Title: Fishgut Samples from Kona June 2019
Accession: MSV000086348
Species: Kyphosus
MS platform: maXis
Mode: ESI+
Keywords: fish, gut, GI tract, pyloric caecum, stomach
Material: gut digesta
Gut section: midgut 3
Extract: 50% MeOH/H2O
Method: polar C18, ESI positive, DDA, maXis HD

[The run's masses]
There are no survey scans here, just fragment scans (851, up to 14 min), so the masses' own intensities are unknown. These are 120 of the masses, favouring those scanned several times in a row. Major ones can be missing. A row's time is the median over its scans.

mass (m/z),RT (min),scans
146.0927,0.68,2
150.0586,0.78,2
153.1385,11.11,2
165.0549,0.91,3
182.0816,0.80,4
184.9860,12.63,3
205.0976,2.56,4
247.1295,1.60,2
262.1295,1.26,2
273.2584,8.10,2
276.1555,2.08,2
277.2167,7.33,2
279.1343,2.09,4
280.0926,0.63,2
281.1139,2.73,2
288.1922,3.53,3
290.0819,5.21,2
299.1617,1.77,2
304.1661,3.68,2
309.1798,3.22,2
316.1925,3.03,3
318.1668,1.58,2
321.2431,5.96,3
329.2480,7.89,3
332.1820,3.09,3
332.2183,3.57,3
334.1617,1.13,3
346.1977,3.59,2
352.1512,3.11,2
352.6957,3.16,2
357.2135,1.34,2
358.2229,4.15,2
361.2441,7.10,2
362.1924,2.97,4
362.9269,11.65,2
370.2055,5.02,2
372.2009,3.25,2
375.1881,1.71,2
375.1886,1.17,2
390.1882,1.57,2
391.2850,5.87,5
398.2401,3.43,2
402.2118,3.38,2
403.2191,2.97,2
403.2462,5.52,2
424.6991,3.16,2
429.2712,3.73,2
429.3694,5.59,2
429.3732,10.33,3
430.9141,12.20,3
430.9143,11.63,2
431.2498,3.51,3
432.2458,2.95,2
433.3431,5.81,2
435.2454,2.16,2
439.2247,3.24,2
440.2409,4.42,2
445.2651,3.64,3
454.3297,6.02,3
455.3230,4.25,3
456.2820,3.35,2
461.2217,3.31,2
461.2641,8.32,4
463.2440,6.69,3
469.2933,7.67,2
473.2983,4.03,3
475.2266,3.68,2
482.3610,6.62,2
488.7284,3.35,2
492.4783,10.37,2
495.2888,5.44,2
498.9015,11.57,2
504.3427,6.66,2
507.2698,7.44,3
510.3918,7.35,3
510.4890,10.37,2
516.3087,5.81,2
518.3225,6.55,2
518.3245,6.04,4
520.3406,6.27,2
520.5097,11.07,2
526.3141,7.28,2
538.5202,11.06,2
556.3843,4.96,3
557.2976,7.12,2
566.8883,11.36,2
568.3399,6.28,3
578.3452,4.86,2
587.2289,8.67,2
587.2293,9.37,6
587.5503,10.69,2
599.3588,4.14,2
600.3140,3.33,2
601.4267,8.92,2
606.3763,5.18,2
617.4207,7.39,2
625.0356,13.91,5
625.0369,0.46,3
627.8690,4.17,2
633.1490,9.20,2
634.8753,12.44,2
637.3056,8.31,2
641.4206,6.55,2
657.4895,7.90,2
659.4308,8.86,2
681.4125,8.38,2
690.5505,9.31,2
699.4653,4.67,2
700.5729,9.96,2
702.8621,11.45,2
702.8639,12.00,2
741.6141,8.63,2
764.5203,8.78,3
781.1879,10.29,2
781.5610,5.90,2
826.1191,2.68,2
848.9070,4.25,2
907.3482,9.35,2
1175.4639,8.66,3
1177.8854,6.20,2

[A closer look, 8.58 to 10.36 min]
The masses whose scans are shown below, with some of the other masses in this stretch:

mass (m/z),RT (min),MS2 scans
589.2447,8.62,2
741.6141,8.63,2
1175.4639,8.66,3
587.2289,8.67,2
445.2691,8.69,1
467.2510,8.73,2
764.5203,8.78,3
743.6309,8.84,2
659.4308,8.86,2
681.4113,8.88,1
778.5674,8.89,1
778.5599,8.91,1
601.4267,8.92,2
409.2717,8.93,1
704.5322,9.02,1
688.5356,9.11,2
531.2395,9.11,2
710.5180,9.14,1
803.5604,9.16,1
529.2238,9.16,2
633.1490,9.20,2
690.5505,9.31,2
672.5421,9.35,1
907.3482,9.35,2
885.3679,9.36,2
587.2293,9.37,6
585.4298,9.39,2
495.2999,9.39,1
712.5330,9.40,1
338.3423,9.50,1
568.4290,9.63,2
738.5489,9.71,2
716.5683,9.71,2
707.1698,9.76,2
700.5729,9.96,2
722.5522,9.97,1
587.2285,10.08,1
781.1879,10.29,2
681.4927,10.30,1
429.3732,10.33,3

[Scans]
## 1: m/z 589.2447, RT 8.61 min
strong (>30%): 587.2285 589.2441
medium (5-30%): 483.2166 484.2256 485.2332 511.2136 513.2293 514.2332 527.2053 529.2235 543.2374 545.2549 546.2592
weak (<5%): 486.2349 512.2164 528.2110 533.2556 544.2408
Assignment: Best ion formula, uncertain: C35H33N4O5+.

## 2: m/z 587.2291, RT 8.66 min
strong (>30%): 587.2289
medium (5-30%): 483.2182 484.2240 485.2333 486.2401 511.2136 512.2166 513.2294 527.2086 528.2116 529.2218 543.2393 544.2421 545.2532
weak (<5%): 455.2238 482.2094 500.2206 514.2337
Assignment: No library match. Tentative formulas, best first: C34H35O9+ 0.57. The first would be C34H34O9 as [M+H]+. If C34H35O9+: fragment formulas: 543.2393 C33H35O7+, 529.2218 C32H33O7+, 527.2086 C32H31O7+, 513.2294 C32H33O6+, 511.2136 C32H31O6+, 485.2333 C31H33O5+, 483.2182 C31H31O5+, 455.2238 C30H31O4+. Losses from the precursor: CO2 to 543.2393, C2H4O2 to 527.2086, C2H2O3 to 513.2294.

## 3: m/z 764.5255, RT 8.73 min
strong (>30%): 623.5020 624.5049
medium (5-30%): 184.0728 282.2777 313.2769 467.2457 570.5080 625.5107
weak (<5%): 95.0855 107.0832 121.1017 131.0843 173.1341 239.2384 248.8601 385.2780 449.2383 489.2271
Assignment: Composition C43H75NO8P+; not identified further.

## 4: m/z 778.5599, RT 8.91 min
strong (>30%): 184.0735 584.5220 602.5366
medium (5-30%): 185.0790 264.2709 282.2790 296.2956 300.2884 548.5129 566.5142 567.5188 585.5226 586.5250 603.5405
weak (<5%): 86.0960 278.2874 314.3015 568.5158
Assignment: Best ion formula, uncertain: C41H81NO10P+.
Peaks:
- 602.5366: C35H72NO6+ loss of C6H9O4P
- 566.5142: C35H68NO4+
- 296.2956: C19H38NO+
- 282.2790: C18H36NO+
- 184.0735: C5H15NO4P+
- 86.0960: C5H12N+

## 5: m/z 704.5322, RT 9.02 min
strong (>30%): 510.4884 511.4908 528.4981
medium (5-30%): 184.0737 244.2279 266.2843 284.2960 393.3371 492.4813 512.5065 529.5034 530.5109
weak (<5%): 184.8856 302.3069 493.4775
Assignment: Likely Alpha-Galactouronosylceramide II, CCCCCCCCCCCCCCCC(O)C(COC1OC(C(=O)O)C(O)C(O)C1O)NC(=O)C(O)CCCCCCCCCCCC or a close isomer (C38H73NO10, [M+H]+).
Peaks:
- 528.4981: C32H66NO4+ loss of C6H8O6
- 510.4884: C32H64NO3+ loss of C6H10O7
- 493.4775: C36H61+
- 393.3371: C25H45O3+
- 284.2960: C18H38NO+
- 266.2843: C18H36N+
- 244.2279: C14H30NO2+

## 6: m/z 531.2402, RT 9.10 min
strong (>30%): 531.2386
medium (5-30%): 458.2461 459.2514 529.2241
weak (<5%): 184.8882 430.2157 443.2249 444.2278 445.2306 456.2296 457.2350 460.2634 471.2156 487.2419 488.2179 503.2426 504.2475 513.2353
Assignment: Best ion formula, uncertain: C33H31N4O3+.

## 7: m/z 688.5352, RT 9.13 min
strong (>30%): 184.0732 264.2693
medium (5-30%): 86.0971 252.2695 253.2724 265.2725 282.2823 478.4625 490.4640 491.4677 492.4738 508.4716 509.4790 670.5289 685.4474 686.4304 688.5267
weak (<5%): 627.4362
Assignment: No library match. No confident formula. Losses from the precursor: C6H12O6 to 508.4716. By mass alone: 86.0971 C5H12N+.

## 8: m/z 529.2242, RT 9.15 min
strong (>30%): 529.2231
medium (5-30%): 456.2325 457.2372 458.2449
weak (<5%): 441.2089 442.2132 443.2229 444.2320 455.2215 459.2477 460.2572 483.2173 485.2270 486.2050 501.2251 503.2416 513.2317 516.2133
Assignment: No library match. No confident formula. Losses from the precursor: CH2O2 to 483.2173, C3H2O3 to 443.2229.

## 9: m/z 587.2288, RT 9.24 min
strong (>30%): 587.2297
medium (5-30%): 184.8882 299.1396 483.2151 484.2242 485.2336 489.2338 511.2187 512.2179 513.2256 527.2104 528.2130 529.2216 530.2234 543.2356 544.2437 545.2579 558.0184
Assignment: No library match. No confident formula.

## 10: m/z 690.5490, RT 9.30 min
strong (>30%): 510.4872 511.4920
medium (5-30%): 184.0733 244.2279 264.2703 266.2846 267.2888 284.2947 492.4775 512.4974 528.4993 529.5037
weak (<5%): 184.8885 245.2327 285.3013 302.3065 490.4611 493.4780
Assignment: Tentatively the lipid HexCer 32:0;O3 (C38H75NO9, [M+H]+).
Peaks:
- 528.4993: C32H66NO4+ loss of C6H10O5
- 510.4872: C32H64NO3+ loss of C6H12O6
- 492.4775: C32H62NO2+ loss of C6H14O7
- 284.2947: C18H38NO+
- 266.2846: C18H36N+
- 244.2279: C14H30NO2+

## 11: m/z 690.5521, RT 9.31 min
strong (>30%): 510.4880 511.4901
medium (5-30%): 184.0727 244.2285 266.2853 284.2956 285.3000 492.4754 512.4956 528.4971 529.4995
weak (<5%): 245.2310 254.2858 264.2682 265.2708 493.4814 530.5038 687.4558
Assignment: Tentatively the lipid HexCer 32:0;O3 (C38H75NO9, [M+H]+).
Peaks:
- 528.4971: C32H66NO4+ loss of C6H10O5
- 510.4880: C32H64NO3+ loss of C6H12O6
- 284.2956: C18H38NO+
- 266.2853: C18H36N+
- 264.2682: C18H34N+

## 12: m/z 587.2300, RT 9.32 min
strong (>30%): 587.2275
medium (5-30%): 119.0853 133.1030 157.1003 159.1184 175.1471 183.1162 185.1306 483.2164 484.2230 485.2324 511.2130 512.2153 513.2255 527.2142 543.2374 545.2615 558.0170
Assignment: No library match. No confident formula. By mass alone: 119.0853 C9H11+.

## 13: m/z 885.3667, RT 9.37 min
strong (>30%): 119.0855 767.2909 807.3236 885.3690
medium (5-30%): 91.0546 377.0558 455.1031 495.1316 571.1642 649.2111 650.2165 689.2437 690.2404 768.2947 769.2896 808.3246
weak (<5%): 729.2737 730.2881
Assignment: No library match. No confident formula. By mass alone: 119.0855 C9H11+, 91.0546 C7H7+.

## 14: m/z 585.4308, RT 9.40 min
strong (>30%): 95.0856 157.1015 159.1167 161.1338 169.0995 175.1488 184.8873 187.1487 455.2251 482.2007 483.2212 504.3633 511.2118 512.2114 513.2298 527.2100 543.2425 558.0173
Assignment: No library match. No confident formula. By mass alone: 159.1167 C12H15+, 157.1015 C12H13+, 95.0856 C7H11+.

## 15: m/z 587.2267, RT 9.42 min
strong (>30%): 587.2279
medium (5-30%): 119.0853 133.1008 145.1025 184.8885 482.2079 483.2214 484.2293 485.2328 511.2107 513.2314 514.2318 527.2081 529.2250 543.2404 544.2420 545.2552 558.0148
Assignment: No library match. No confident formula. By mass alone: 133.1008 C10H13+, 119.0853 C9H11+.

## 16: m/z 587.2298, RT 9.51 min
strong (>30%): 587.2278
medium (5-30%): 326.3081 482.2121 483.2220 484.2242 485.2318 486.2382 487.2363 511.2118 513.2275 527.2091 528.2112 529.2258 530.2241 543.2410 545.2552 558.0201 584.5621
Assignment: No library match. No confident formula. Losses from the precursor: CO2 to 543.2410, C2H4O2 to 527.2091, C2H2O3 to 513.2275.

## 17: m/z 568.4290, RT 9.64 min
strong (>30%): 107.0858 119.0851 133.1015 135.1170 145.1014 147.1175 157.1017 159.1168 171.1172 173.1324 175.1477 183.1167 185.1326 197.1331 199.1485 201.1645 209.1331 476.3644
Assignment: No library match. Tentative formulas, best first: C36H59NO2P+ 0.12. By mass alone: 173.1324 C13H17+, 171.1172 C13H15+, 159.1168 C12H15+, 157.1017 C12H13+, 147.1175 C11H15+, 145.1014 C11H13+, 135.1170 C10H15+, 133.1015 C10H13+, 119.0851 C9H11+, 107.0858 C8H11+.

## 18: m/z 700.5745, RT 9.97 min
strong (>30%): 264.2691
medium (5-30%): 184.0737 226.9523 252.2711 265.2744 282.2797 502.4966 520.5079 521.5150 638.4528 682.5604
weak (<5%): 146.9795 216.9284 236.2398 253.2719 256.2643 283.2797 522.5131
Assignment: The fragments point to hexosylceramide: HexCer 18:1;O2/16:0, C40H77NO8, [M+H]+.
Peaks:
- 682.5604: C40H76NO7+ loss of H2O
- 520.5079: C34H66NO2+ loss of C6H12O6
- 502.4966: C34H64NO+ loss of C6H14O7
- 282.2797: C18H36NO+
- 264.2691: C18H34N+

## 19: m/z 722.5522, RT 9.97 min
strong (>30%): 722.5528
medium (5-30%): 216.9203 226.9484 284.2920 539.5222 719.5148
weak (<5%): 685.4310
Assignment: Elutes with scan 18, and the two masses fit one molecule, C40H77NO8, as [M+H]+ there and [M+Na]+ here. The ion is then C40H77NNaO8+.

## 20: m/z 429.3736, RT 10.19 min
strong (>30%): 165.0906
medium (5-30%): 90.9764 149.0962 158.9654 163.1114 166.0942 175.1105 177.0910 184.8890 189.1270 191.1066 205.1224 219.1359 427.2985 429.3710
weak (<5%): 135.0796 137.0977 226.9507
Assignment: Composition C29H49O2+; not identified further. Likely class: Prenol lipids. This scan alone may not settle the call.
Peaks:
- 429.3710: C29H49O2+ precursor
- 205.1224: C13H17O2+
- 191.1066: C12H15O2+
- 189.1270: C13H17O+
- 177.0910: C11H13O2+
- 165.0906: C10H13O2+
- 163.1114: C11H15O+
- 149.0962: C10H13O+
- 135.0796: C9H11O+

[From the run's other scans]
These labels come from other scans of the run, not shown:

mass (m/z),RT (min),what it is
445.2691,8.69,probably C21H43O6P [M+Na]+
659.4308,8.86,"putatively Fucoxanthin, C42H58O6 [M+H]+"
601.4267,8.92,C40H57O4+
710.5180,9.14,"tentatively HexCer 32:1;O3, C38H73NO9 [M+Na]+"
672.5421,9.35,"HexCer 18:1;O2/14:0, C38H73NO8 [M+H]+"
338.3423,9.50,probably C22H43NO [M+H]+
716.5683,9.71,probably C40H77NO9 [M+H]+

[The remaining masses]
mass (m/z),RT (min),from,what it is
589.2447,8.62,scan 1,tentatively C35H33N4O5+
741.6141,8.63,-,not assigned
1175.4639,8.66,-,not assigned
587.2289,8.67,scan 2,not assigned
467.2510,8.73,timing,probably [M+2Na-H]+ of the molecule that gives 445.2691 (C21H43O6P)
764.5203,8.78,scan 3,probably C43H75NO8P+
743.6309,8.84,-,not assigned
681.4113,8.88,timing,probably [M+Na]+ of the molecule that gives 659.4308 (putatively Fucoxanthin)
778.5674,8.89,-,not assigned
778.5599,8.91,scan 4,tentatively C41H81NO10P+
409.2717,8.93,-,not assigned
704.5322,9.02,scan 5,"likely Alpha-Galactouronosylceramide II or an isomer, C38H73NO10 [M+H]+"
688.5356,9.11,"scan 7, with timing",probably [M+H]+ of the molecule that gives 710.5180 (tentatively HexCer 32:1;O3)
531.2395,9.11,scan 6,tentatively C33H31N4O3+
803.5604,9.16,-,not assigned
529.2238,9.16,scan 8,not assigned
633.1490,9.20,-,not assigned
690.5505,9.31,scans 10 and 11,"tentatively HexCer 32:0;O3, C38H75NO9 [M+H]+"
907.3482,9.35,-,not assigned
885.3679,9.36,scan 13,not assigned
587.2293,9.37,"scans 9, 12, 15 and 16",not assigned
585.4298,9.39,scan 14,not assigned
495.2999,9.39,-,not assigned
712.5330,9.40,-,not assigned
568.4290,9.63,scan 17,not assigned
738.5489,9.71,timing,probably [M+Na]+ of the molecule that gives 716.5683 (C40H77NO9)
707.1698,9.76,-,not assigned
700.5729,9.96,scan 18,"HexCer 18:1;O2/16:0, C40H77NO8 [M+H]+"
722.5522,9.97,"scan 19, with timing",probably [M+Na]+ of the molecule that gives 700.5729 (HexCer 18:1;O2/16:0)
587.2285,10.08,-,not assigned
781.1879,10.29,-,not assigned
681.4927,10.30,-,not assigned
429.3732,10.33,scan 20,probably C29H49O2+

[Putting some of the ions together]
- At 8.69 min, 2 masses probably come from one molecule, C21H43O6P: 445.2691 [M+Na]+ and 467.2510 [M+2Na-H]+.
- At 8.86 min, 2 masses probably come from one molecule, putatively Fucoxanthin (C42H58O6): 659.4308 [M+H]+ and 681.4113 [M+Na]+.
- At 9.14 min, 2 masses probably come from one molecule, tentatively HexCer 32:1;O3 (C38H73NO9): 710.5180 [M+Na]+ and 688.5356 [M+H]+.
- At 9.71 min, 2 masses probably come from one molecule, C40H77NO9: 716.5683 [M+H]+ and 738.5489 [M+Na]+.
- At 9.96 min, 2 masses probably come from one molecule, HexCer 18:1;O2/16:0 (C40H77NO8): 700.5729 [M+H]+ and 722.5522 [M+Na]+.